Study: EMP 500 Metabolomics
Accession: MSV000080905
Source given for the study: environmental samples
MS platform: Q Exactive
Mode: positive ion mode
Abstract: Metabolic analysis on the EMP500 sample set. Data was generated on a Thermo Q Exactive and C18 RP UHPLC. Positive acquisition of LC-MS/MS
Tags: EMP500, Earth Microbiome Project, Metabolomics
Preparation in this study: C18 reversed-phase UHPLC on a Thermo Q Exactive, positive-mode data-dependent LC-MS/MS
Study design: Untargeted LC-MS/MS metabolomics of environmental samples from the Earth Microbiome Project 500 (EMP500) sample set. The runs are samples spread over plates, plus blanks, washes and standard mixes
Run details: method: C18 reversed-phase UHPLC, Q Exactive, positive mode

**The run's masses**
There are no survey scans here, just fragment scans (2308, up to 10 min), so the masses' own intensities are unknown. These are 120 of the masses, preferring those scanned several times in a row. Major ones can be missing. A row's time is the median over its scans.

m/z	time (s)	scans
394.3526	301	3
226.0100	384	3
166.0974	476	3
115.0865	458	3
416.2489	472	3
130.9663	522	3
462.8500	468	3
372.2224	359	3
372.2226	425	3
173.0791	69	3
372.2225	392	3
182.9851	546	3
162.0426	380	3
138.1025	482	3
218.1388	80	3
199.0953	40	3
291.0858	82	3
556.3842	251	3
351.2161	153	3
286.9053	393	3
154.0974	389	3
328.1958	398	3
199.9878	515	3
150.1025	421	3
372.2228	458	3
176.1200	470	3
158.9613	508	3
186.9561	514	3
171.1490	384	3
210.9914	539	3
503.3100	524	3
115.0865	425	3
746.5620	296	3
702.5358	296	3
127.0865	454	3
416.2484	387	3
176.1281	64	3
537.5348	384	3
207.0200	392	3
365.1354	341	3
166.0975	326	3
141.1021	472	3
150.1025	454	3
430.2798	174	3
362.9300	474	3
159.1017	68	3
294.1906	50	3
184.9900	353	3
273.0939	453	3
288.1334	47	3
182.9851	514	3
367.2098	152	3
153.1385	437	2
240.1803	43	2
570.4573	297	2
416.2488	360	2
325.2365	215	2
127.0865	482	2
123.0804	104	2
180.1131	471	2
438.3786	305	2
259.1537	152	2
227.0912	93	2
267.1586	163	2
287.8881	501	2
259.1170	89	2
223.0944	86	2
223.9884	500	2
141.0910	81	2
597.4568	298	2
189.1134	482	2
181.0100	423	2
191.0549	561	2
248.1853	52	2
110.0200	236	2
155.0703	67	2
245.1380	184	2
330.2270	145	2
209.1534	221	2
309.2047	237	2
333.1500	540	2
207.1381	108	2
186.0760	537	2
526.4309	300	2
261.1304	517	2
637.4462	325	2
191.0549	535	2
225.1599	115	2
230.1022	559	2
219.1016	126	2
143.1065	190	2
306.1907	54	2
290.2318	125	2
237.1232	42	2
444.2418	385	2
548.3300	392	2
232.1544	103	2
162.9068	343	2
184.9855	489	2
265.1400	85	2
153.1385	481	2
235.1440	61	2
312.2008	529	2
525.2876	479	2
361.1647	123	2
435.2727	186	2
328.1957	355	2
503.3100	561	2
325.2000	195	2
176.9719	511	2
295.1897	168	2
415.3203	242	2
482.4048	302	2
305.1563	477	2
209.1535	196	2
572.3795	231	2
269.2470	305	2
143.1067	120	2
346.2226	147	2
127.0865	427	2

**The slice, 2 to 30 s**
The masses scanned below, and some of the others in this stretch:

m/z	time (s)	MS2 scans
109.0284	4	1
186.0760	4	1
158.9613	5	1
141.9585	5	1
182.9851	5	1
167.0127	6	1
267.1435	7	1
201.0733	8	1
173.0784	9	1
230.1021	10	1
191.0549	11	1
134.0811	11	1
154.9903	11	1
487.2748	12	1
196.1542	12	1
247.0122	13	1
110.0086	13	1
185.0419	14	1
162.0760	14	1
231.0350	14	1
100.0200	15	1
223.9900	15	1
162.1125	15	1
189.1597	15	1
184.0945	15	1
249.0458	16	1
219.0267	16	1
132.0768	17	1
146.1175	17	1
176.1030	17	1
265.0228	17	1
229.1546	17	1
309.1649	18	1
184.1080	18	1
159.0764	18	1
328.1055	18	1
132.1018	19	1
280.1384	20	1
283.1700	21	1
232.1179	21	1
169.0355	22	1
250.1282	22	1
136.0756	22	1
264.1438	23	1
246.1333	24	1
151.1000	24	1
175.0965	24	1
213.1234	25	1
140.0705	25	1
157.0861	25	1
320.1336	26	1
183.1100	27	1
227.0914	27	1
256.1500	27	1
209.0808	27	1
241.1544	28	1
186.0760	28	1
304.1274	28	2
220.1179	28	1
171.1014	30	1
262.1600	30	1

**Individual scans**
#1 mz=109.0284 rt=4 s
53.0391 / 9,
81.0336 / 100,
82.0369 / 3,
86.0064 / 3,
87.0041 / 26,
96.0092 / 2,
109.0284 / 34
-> Ion formula C6H5O2+; adduct and structure open.
Ranked candidates:
  1,4-benzoquinone, O=C1C=CC(=O)C=C1 as [M+H]+ 0.27
  5-Hydroxymethyl-2-furancarboxaldehyde, O=Cc1ccc(CO)o1 as [M+H-H2O]+ 0.10
  1,2-Benzoquinone, O=C1C=CC=CC1=O as [M+H]+ 0.06
  other 0.57
Fragment ions:
  109.0284 precursor
  81.0336 C5H5O+ loss of CO
  53.0391 C4H5+ loss of C2O2

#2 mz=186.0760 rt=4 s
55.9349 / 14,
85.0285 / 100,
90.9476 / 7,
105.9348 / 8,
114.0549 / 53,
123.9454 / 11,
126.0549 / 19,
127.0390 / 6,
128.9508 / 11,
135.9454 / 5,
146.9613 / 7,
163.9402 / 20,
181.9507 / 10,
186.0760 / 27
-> Ion formula C8H12NO4+; adduct and structure open.
Fragment ions:
  186.0760 precursor
  127.0390 C6H7O3+ loss of C2H5NO
  126.0549 C6H8NO2+ loss of C2H4O2
  114.0549 C5H8NO2+ loss of C3H4O2
  85.0285 C4H5O2+ loss of C4H7NO2

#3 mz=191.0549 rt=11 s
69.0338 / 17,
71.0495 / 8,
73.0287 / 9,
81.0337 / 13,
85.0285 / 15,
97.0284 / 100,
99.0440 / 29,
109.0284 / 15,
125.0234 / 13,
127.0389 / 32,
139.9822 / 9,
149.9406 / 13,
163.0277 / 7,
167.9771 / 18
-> Ion formula C7H11O6+; adduct and structure open.
Fragment ions:
  127.0389 C6H7O3+ loss of CH2O2 + H2O
  125.0234 C6H5O3+
  109.0284 C6H5O2+
  99.0440 C5H7O2+ loss of C2H4O4
  97.0284 C5H5O2+ loss of C2H6O4
  85.0285 C4H5O2+ loss of C3H6O4
  81.0337 C5H5O+ loss of C2H6O5
  73.0287 C3H5O2+ loss of C4H6O4
  71.0495 C4H7O+ loss of C3H4O5
  69.0338 C4H5O+ loss of C3H6O5

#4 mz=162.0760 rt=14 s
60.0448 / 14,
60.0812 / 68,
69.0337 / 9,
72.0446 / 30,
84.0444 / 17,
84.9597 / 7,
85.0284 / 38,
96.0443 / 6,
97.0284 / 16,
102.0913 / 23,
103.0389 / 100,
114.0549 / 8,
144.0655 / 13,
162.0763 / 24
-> Ion formula C6H12NO4+; adduct and structure open.
Fragment ions:
  162.0763 precursor
  144.0655 C6H10NO3+ loss of H2O
  114.0549 C5H8NO2+ loss of CH4O2
  103.0389 C4H7O3+ loss of C2H5NO
  97.0284 C5H5O2+
  96.0443 C5H6NO+
  85.0284 C4H5O2+ loss of C2H7NO2
  84.0444 C4H6NO+ loss of C2H6O3
  72.0446 C3H6NO+ loss of C3H6O3
  69.0337 C4H5O+ loss of C2H7NO3
  60.0812 C3H10N+ loss of C3H2O4
  60.0448 C2H6NO+ loss of C4H6O3

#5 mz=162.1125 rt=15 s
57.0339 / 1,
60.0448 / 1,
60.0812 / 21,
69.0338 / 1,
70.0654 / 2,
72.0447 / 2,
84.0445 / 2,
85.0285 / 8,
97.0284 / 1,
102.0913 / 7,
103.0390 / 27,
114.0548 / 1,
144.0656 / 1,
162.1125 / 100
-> Ion formula C7H16NO3+; adduct and structure open.
Fragment ions:
  162.1125 precursor
  103.0390 C4H7O3+ loss of C3H9N
  102.0913 C5H12NO+ loss of C2H4O2
  85.0285 C4H5O2+
  84.0445 C4H6NO+
  72.0447 C3H6NO+ loss of C4H10O2
  70.0654 C4H8N+ loss of C3H8O3
  69.0338 C4H5O+
  60.0812 C3H10N+ loss of C4H6O3

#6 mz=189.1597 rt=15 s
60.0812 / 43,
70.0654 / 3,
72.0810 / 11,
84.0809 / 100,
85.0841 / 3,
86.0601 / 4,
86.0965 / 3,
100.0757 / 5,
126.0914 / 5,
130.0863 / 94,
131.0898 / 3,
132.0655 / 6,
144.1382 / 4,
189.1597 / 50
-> C9H20N2O2, seen as [M+H]+. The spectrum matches Nepsilon,nepsilon,nepsilon-trimethyllysine, C[N+](C)(C)CCCCC(N)C(=O)[O-] (MSI level 2). Class: Carboxylic acids and derivatives.
Fragment ions:
  189.1597 precursor
  144.1382 C8H18NO+ loss of CH3NO
  130.0863 C6H12NO2+ loss of C3H9N
  86.0965 C5H12N+ loss of C4H9NO2
  84.0809 C5H10N+ loss of C4H11NO2
  60.0812 C3H10N+ protonated trimethylamine

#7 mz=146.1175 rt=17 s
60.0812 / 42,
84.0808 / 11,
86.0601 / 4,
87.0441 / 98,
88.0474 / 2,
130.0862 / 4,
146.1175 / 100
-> Ion formula C7H16NO2+; adduct and structure open.
Fragment ions:
  146.1175 precursor
  130.0862 C6H12NO2+ loss of CH4
  87.0441 C4H7O2+ loss of C3H9N
  84.0808 C5H10N+ loss of C2H6O2
  60.0812 C3H10N+ loss of C4H6O2

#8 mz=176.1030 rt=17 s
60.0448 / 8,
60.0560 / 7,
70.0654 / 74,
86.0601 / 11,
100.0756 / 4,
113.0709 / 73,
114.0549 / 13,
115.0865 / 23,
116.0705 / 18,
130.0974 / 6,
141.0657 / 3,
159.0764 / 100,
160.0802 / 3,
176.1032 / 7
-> Citrulline, C6H13N3O3, [M+H]+, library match (level 2). SMILES N=C(O)NCCCC(N)C(=O)O. Class: Carboxylic acids and derivatives.
Fragment ions:
  176.1032 precursor
  159.0764 C6H11N2O3+ loss of NH3
  141.0657 C6H9N2O2+ loss of H2O + NH3
  130.0974 C5H12N3O+ loss of CH2O2
  116.0705 C5H10NO2+ (*CCCC(N)C(=O)O)
  115.0865 C5H11N2O+ loss of CH3NO2
  114.0549 C5H8NO2+ loss of CH6N2O
  113.0709 C5H9N2O+ loss of CH5NO2
  86.0601 C4H8NO+ loss of C2H6N2O2
  70.0654 C4H8N+ loss of C2H6N2O3

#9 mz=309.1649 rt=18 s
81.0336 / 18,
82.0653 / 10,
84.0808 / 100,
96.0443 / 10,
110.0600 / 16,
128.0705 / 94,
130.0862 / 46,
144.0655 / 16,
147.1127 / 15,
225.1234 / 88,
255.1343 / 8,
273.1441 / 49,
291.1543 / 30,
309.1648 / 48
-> Putatively fructosyl-lysine (C12H24N2O7, [M+H]+): NC(CCCCNCC(=O)C(O)C(O)C(O)CO)C(=O)O. Compound class: Carboxylic acids and derivatives.
Fragment ions:
  309.1648 precursor
  291.1543 C12H23N2O6+ loss of H2O
  273.1441 C12H21N2O5+ loss of 2 H2O
  255.1343 C12H19N2O4+ loss of 3 H2O
  225.1234 C11H17N2O3+
  147.1127 C6H15N2O2+ (*NCCCCC(N)C(=O)O)
  144.0655 C6H10NO3+ loss of C6H15NO4
  130.0862 C6H12NO2+ (*CCCCC(N)C(=O)O)
  128.0705 C6H10NO2+ loss of C6H15NO5
  110.0600 C6H8NO+
  96.0443 C5H6NO+
  84.0808 C5H10N+
  82.0653 C5H8N+
  81.0336 C5H5O+

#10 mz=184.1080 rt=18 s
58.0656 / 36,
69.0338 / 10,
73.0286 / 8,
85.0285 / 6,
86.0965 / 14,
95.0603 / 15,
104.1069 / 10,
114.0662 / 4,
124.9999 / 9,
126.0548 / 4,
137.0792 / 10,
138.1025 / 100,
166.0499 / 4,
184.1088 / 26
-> C8H14N3O2+; most likely C8H13N3O2 as [M+H]+. No structure assigned. Likely class: Carboxylic acids and derivatives.
Ranked candidates for C8H13N3O2 [M+H]+:
  2-(dimethylamino)-3-(1H-imidazol-5-yl)propanoic acid, CN(C)C(Cc1cnc[nH]1)C(=O)O 0.08
  2-(ethylamino)-3-(1H-imidazol-5-yl)propanoic acid, CCNC(Cc1cnc[nH]1)C(=O)O 0.05
  other 0.87
Fragment ions:
  184.1088 precursor
  138.1025 C7H12N3+ loss of CH2O2
  126.0548 C6H8NO2+ loss of C2H6N2
  114.0662 C4H8N3O+ loss of C4H6O
  95.0603 C5H7N2+ loss of C3H7NO2
  86.0965 C5H12N+ loss of C3H2N2O2
  85.0285 C4H5O2+ loss of C4H9N3
  73.0286 C3H5O2+ loss of C5H9N3
  69.0338 C4H5O+ loss of C4H9N3O
  58.0656 C3H8N+ loss of C5H6N2O2

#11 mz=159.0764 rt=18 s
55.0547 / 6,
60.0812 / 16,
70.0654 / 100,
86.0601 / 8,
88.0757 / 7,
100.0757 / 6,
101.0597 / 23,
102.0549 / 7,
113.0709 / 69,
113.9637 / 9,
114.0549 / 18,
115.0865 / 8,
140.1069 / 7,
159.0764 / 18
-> Elutes with scan 8, and together they fit one molecule, C6H13N3O3, as [M+H]+ there and [M+H-NH3]+ here. The ion is then C6H11N2O3+.
Fragment ions:
  159.0764 precursor
  115.0865 C5H11N2O+ loss of CO2
  114.0549 C5H8NO2+ loss of CH3NO
  113.0709 C5H9N2O+ loss of CH2O2
  102.0549 C4H8NO2+ loss of C2H3NO
  101.0597 C5H9O2+ loss of CH2N2O
  100.0757 C5H10NO+ loss of CHNO2
  88.0757 C4H10NO+ loss of C2HNO2
  86.0601 C4H8NO+ loss of C2H3NO2
  70.0654 C4H8N+ loss of C2H3NO3
  60.0812 C3H10N+ loss of C3HNO3
  55.0547 C4H7+ loss of C2H4N2O3

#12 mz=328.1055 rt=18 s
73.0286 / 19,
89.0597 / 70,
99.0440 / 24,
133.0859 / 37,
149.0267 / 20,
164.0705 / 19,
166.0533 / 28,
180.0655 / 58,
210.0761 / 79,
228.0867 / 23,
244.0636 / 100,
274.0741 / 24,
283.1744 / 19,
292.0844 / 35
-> C11H22NO8S+; most likely C11H21NO8S as [M+H]+. No structure assigned. Likely class: Carboxylic acids and derivatives.
Ranked candidates for C11H21NO8S [M+H]+:
  CS(=O)CCC(NCC(=O)C(O)C(O)C(O)CO)C(=O)O (in silico) 0.13
  other 0.87
Fragment ions:
  292.0844 C11H18NO6S+ loss of 2 H2O
  274.0741 C11H16NO5S+ loss of 3 H2O
  244.0636 C10H14NO4S+
  228.0867 C10H14NO5+
  210.0761 C10H12NO4+
  180.0655 C9H10NO3+
  166.0533 C5H12NO3S+ loss of C6H10O5
  164.0705 C9H10NO2+
  149.0267 C5H9O3S+ loss of C6H13NO5
  133.0859 C6H13O3+ loss of C5H9NO5S
  99.0440 C5H7O2+
  89.0597 C4H9O2+
  73.0286 C3H5O2+

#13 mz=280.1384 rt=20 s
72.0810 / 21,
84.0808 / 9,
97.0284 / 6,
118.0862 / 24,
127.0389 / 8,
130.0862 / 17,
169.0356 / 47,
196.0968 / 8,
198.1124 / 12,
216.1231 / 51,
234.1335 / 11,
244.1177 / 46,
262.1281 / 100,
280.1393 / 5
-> C11H22NO7+; most likely C11H21NO7 as [M+H]+. No structure assigned. Likely class: Carboxylic acids and derivatives.
Ranked candidates for C11H21NO7 [M+H]+:
  N-(1-Deoxy-1-fructosyl)valine, CC(C)C(NCC1(O)OC(CO)C(O)C1O)C(=O)O 0.15
  CC(C)C(NCC(=O)C(O)C(O)C(O)CO)C(=O)O 0.08
  N-(1-deoxy-fructopyranos-1-yl)-valine betaine, CC(C)C(NCC1(O)OCC(O)C(O)C1O)C(=O)O 0.07
  other 0.70
Fragment ions:
  280.1393 precursor
  262.1281 C11H20NO6+ loss of H2O
  244.1177 C11H18NO5+ loss of 2 H2O
  234.1335 C10H20NO5+ loss of CH2O2
  216.1231 C10H18NO4+ loss of CH2O2 + H2O
  198.1124 C10H16NO3+
  196.0968 C10H14NO3+
  130.0862 C6H12NO2+ loss of C5H10O5
  127.0389 C6H7O3+
  118.0862 C5H12NO2+ loss of C6H10O5
  97.0284 C5H5O2+
  84.0808 C5H10N+ loss of C6H12O7
  72.0810 C4H10N+

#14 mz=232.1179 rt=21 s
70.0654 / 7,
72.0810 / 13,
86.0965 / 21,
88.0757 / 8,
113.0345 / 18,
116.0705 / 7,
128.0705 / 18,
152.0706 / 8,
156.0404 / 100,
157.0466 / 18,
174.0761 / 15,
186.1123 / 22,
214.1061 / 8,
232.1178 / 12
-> C10H18NO5+; most likely C10H17NO5 as [M+H]+. No structure assigned.

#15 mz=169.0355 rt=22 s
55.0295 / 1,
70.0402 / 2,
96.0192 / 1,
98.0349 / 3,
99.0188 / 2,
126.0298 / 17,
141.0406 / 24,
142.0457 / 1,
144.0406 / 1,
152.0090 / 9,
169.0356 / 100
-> Uric acid, C5H4N4O3, [M+H]+, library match (level 2). SMILES O=c1[nH]c(=O)c2[nH]c(=O)[nH]c2[nH]1. Compound class: Organoheterocyclic compounds > Imidazopyrimidines.
Fragment ions:
  169.0356 precursor
  141.0406 C4H5N4O2+ loss of CO
  126.0298 C4H4N3O2+ loss of HNCO
  99.0188 C3H3N2O2+ loss of C2H2N2O
  98.0349 C3H4N3O+ loss of C2HNO2
  96.0192 C3H2N3O+ loss of C2H3NO2

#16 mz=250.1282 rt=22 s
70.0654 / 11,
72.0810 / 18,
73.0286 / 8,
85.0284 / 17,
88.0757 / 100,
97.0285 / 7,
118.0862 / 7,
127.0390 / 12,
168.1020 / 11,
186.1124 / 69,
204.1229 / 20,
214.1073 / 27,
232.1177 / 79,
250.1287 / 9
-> C10H20NO6+; most likely C10H19NO6 as [M+H]+. No structure assigned. Likely class: Carboxylic acids and derivatives.
Ranked candidates for C10H19NO6 [M+H]+:
  CC(C)C(NCC1(O)OCC(O)C1O)C(=O)O (in silico) 0.14
  CC(C)C(NCC(=O)C(O)C(O)CO)C(=O)O 0.13
  O=C(O)CCCCNCC1(O)OCC(O)C1O 0.04
  other 0.69
Fragment ions:
  250.1287 precursor
  232.1177 C10H18NO5+ loss of H2O
  214.1073 C10H16NO4+ loss of 2 H2O
  204.1229 C9H18NO4+ loss of CH2O2
  186.1124 C9H16NO3+ loss of CH2O2 + H2O
  168.1020 C9H14NO2+
  127.0390 C6H7O3+
  118.0862 C5H12NO2+ loss of C5H8O4
  97.0285 C5H5O2+
  88.0757 C4H10NO+ loss of C6H10O5
  85.0284 C4H5O2+ loss of C6H15NO4
  73.0286 C3H5O2+ loss of C7H15NO4
  72.0810 C4H10N+ loss of C6H10O6
  70.0654 C4H8N+ loss of C6H12O6

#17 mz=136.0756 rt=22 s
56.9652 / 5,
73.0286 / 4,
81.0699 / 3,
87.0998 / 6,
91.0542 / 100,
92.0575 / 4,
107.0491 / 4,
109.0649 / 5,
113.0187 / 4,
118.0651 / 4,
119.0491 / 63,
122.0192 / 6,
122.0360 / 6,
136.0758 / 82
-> Ion formula C8H10NO+; adduct and structure open.
Fragment ions:
  136.0758 precursor
  119.0491 C8H7O+ loss of NH3
  118.0651 C8H8N+ loss of H2O
  109.0649 C7H9O+ loss of HCN
  107.0491 C7H7O+ loss of CH3N
  91.0542 C7H7+ loss of CH3NO

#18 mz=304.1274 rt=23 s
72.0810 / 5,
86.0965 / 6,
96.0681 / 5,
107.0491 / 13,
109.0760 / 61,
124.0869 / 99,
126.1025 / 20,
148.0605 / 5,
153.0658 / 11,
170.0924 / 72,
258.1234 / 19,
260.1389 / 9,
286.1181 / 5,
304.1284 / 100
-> C15H18N3O4+; most likely C15H17N3O4 as [M+H]+. No structure assigned. Likely class: Carboxylic acids and derivatives.
Ranked candidates for C15H17N3O4 [M+H]+:
  Cn1cncc1CC(NC(=O)Cc1ccc(O)cc1)C(=O)O (in silico) 0.19
  other 0.81
Fragment ions:
  304.1284 precursor
  286.1181 C15H16N3O3+ loss of H2O
  260.1389 C14H18N3O2+ loss of CO2
  258.1234 C14H16N3O2+ loss of CH2O2
  170.0924 C7H12N3O2+ loss of C8H6O2
  153.0658 C7H9N2O2+ loss of C8H9NO2
  148.0605 C5H10NO4+ loss of C10H8N2
  126.1025 C6H12N3+ loss of C9H6O4
  124.0869 C6H10N3+ loss of C9H8O4
  109.0760 C6H9N2+ loss of C9H9NO4
  107.0491 C7H7O+ loss of C8H11N3O3
  86.0965 C5H12N+
  72.0810 C4H10N+

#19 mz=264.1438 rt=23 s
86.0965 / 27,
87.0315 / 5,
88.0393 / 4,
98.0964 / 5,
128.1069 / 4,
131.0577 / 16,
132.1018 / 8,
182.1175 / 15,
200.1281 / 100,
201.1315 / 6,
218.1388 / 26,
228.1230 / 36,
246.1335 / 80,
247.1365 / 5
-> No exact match. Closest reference: a known compound, CC(C)CC(NC(C=O)C(O)C(O)C(O)CO)C(=O)O ([M+H]+ 294.1547), shifted by -30.0106 (-CH2O). (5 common, 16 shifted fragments) That gives C11H21NO6 ([M+H]+). The scaffold is a hypothesis.
Fragment ions:
  246.1335 C11H20NO5+ loss of H2O
  228.1230 C11H18NO4+ loss of 2 H2O
  218.1388 C10H20NO4+ loss of CH2O2
  200.1281 C10H18NO3+ loss of CH2O2 + H2O
  182.1175 C10H16NO2+
  132.1018 C6H14NO2+ loss of C5H8O4
  128.1069 C7H14NO+ loss of C4H8O5
  98.0964 C6H12N+ loss of C5H10O6
  88.0393 C3H6NO2+ loss of C8H16O4
  86.0965 C5H12N+ loss of C6H10O6

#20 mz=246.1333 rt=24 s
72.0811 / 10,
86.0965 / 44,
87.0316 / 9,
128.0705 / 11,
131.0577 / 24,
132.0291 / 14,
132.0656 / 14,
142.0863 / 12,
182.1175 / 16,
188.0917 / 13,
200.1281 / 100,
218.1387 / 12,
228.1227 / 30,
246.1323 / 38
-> Comes out with scan 19, and together they fit one molecule, C11H21NO6, as [M+H]+ there and [M+H-H2O]+ here. The ion is then C11H20NO5+.
Fragment ions:
  246.1323 precursor
  228.1227 C11H18NO4+ loss of H2O
  218.1387 C10H20NO4+ loss of CO
  200.1281 C10H18NO3+ loss of CH2O2
  188.0917 C8H14NO4+ loss of C3H6O
  182.1175 C10H16NO2+ loss of CH2O2 + H2O
  142.0863 C7H12NO2+ loss of C4H8O3
  132.0656 C5H10NO3+ loss of C6H10O2
  132.0291 C4H6NO4+ loss of C7H14O
  128.0705 C6H10NO2+ loss of C5H10O3
  86.0965 C5H12N+ loss of C6H8O5
  72.0811 C4H10N+ loss of C7H10O5

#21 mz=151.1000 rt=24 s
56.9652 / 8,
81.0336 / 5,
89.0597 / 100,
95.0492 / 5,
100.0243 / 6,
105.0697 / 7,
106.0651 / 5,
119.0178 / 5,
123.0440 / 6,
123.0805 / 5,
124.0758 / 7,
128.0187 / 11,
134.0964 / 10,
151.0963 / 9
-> By mass alone: 134.0964 C9H12N+, 124.0758 C7H10NO+, 123.0805 C8H11O+, 106.0651 C7H8N+, 105.0697 C8H9+, 81.0336 C5H5O+. No confident formula. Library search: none.

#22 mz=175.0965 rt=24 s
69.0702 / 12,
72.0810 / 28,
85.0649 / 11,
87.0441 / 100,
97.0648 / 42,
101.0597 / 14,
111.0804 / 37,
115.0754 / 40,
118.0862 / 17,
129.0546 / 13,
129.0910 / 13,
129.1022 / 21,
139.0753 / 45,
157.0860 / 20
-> Level 4: C8H15O4+.
Fragment ions:
  157.0860 C8H13O3+ loss of H2O
  139.0753 C8H11O2+ loss of 2 H2O
  129.0910 C7H13O2+ loss of CH2O2
  129.0546 C6H9O3+ loss of C2H6O
  115.0754 C6H11O2+ loss of C2H4O2
  111.0804 C7H11O+ loss of CH2O2 + H2O
  101.0597 C5H9O2+ loss of C3H6O2
  97.0648 C6H9O+ loss of C2H6O3
  87.0441 C4H7O2+ loss of C4H8O2
  85.0649 C5H9O+ loss of C3H6O3
  69.0702 C5H9+ loss of C3H6O4

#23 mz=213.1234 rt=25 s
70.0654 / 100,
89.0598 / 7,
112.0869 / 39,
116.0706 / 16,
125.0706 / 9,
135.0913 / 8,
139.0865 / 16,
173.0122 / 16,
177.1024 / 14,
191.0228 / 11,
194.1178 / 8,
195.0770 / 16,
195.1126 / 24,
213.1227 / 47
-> Ion formula C10H17N2O3+; adduct and structure open. Likely class: Carboxylic acids and derivatives.
Fragment ions:
  213.1227 precursor
  195.1126 C10H15N2O2+ loss of H2O
  177.1024 C10H13N2O+ loss of 2 H2O
  139.0865 C7H11N2O+ loss of C3H6O2
  135.0913 C8H11N2+ loss of C2H6O3
  125.0706 C6H9N2O+ loss of C4H8O2
  116.0706 C5H10NO2+ loss of C5H7NO
  89.0598 C4H9O2+ loss of C6H8N2O
  70.0654 C4H8N+ loss of C6H9NO3

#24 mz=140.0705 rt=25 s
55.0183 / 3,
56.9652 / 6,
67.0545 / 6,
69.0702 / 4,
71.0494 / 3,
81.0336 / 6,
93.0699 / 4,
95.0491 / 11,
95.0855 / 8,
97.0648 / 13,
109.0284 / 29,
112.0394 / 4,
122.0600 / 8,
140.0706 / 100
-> Ion formula C7H10NO2+; adduct and structure open.
Fragment ions:
  140.0706 precursor
  122.0600 C7H8NO+ loss of H2O
  112.0394 C5H6NO2+ loss of C2H4
  109.0284 C6H5O2+ loss of CH5N
  97.0648 C6H9O+ loss of HNCO
  95.0491 C6H7O+ loss of CH3NO
  81.0336 C5H5O+ loss of C2H5NO
  71.0494 C4H7O+ loss of C3H3NO
  69.0702 C5H9+ loss of C2HNO2
  67.0545 C5H7+ loss of C2H3NO2
  55.0183 C3H3O+ loss of C4H7NO

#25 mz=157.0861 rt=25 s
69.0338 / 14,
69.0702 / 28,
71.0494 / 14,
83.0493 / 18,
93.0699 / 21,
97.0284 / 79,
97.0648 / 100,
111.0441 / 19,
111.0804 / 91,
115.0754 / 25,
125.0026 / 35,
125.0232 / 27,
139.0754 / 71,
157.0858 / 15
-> Ion formula C8H13O3+; adduct and structure open.
Fragment ions:
  157.0858 precursor
  139.0754 C8H11O2+ loss of H2O
  115.0754 C6H11O2+ loss of C2H2O
  111.0804 C7H11O+ loss of CH2O2
  111.0441 C6H7O2+ loss of C2H6O
  97.0648 C6H9O+ loss of C2H4O2
  97.0284 C5H5O2+ loss of C3H8O
  93.0699 C7H9+ loss of CH2O2 + H2O
  83.0493 C5H7O+ loss of C3H6O2
  71.0494 C4H7O+ loss of C4H6O2
  69.0702 C5H9+ loss of C3H4O3
  69.0338 C4H5O+ loss of C4H8O2

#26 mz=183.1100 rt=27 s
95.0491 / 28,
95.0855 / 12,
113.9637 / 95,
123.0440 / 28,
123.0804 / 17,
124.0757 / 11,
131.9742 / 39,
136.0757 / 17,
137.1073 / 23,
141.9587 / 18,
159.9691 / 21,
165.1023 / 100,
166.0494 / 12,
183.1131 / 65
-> C9H15N2O2+; most likely C9H14N2O2 as [M+H]+. No structure assigned.
Fragment ions:
  183.1131 precursor
  165.1023 C9H13N2O+ loss of H2O
  137.1073 C8H13N2+ loss of CH2O2
  136.0757 C8H10NO+ loss of CH5NO
  124.0757 C7H10NO+ loss of C2H5NO
  123.0804 C8H11O+ loss of CH4N2O
  123.0440 C7H7O2+ loss of C2H8N2
  95.0855 C7H11+ loss of C2H4N2O2
  95.0491 C6H7O+ loss of C3H8N2O

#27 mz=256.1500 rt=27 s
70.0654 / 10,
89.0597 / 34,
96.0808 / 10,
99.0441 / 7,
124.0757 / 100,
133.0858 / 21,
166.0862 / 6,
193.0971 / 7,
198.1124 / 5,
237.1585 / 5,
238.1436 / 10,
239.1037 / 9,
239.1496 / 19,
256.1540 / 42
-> By mass alone: 89.0597 C4H9O2+, 70.0654 C4H8N+. Often a marker: 89.0597 (polyethylene glycol unit); isomers are possible. No confident formula. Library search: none.

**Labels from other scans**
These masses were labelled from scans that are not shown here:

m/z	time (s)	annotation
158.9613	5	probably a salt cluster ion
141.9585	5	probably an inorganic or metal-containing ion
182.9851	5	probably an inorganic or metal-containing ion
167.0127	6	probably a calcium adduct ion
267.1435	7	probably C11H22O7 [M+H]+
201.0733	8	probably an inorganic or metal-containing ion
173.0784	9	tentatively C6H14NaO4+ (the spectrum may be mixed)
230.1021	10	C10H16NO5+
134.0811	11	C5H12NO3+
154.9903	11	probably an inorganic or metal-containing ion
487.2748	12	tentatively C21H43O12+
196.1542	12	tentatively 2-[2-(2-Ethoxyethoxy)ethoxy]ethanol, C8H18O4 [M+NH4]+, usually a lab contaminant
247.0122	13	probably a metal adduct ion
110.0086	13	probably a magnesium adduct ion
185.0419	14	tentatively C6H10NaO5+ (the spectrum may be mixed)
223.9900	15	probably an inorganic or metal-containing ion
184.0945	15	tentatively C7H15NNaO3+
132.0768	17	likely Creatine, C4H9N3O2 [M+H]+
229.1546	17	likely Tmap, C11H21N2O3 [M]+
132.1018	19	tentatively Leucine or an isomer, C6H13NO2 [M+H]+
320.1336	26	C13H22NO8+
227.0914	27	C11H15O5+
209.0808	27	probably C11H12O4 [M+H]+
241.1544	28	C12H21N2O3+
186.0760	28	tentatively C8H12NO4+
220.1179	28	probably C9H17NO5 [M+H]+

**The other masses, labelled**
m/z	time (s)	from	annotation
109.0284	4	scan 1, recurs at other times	C6H5O2+ (perhaps background, or a peak's tail)
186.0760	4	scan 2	C8H12NO4+
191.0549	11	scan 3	C7H11O6+
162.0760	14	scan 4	C6H12NO4+
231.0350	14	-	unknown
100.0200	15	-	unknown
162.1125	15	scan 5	C7H16NO3+
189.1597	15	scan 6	putatively Nepsilon,nepsilon,nepsilon-trimethyllysine, C9H20N2O2 [M+H]+
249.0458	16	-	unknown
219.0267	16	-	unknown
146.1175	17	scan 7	C7H16NO2+
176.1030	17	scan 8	putatively Citrulline, C6H13N3O3 [M+H]+
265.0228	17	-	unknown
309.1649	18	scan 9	putatively fructosyl-lysine, C12H24N2O7 [M+H]+
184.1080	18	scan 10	probably C8H13N3O2 [M+H]+
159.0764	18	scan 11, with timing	probably [M+H-NH3]+ of the molecule that gives 176.1030 (putatively Citrulline)
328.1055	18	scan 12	probably C11H21NO8S [M+H]+
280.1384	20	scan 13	probably C11H21NO7 [M+H]+
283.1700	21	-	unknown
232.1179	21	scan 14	probably C10H17NO5 [M+H]+
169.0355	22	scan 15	putatively Uric acid, C5H4N4O3 [M+H]+
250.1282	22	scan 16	probably C10H19NO6 [M+H]+
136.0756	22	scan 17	C8H10NO+
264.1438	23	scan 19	probably C11H21NO6 [M+H]+
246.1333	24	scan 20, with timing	probably [M+H-H2O]+ of the molecule that gives 264.1438 (C11H21NO6)
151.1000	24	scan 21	unknown
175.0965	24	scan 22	C8H15O4+
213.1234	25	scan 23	C10H17N2O3+
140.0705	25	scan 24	C7H10NO2+
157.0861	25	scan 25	C8H13O3+
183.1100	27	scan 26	probably C9H14N2O2 [M+H]+
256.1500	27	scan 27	unknown
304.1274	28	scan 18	probably C15H17N3O4 [M+H]+
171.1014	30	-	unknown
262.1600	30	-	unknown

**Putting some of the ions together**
- At 17 s, 2 masses probably come from one molecule, putatively Citrulline (C6H13N3O3): 176.1030 [M+H]+ and 159.0764 [M+H-NH3]+.
- At 23 s, 2 masses probably come from one molecule, C11H21NO6: 264.1438 [M+H]+ and 246.1333 [M+H-H2O]+.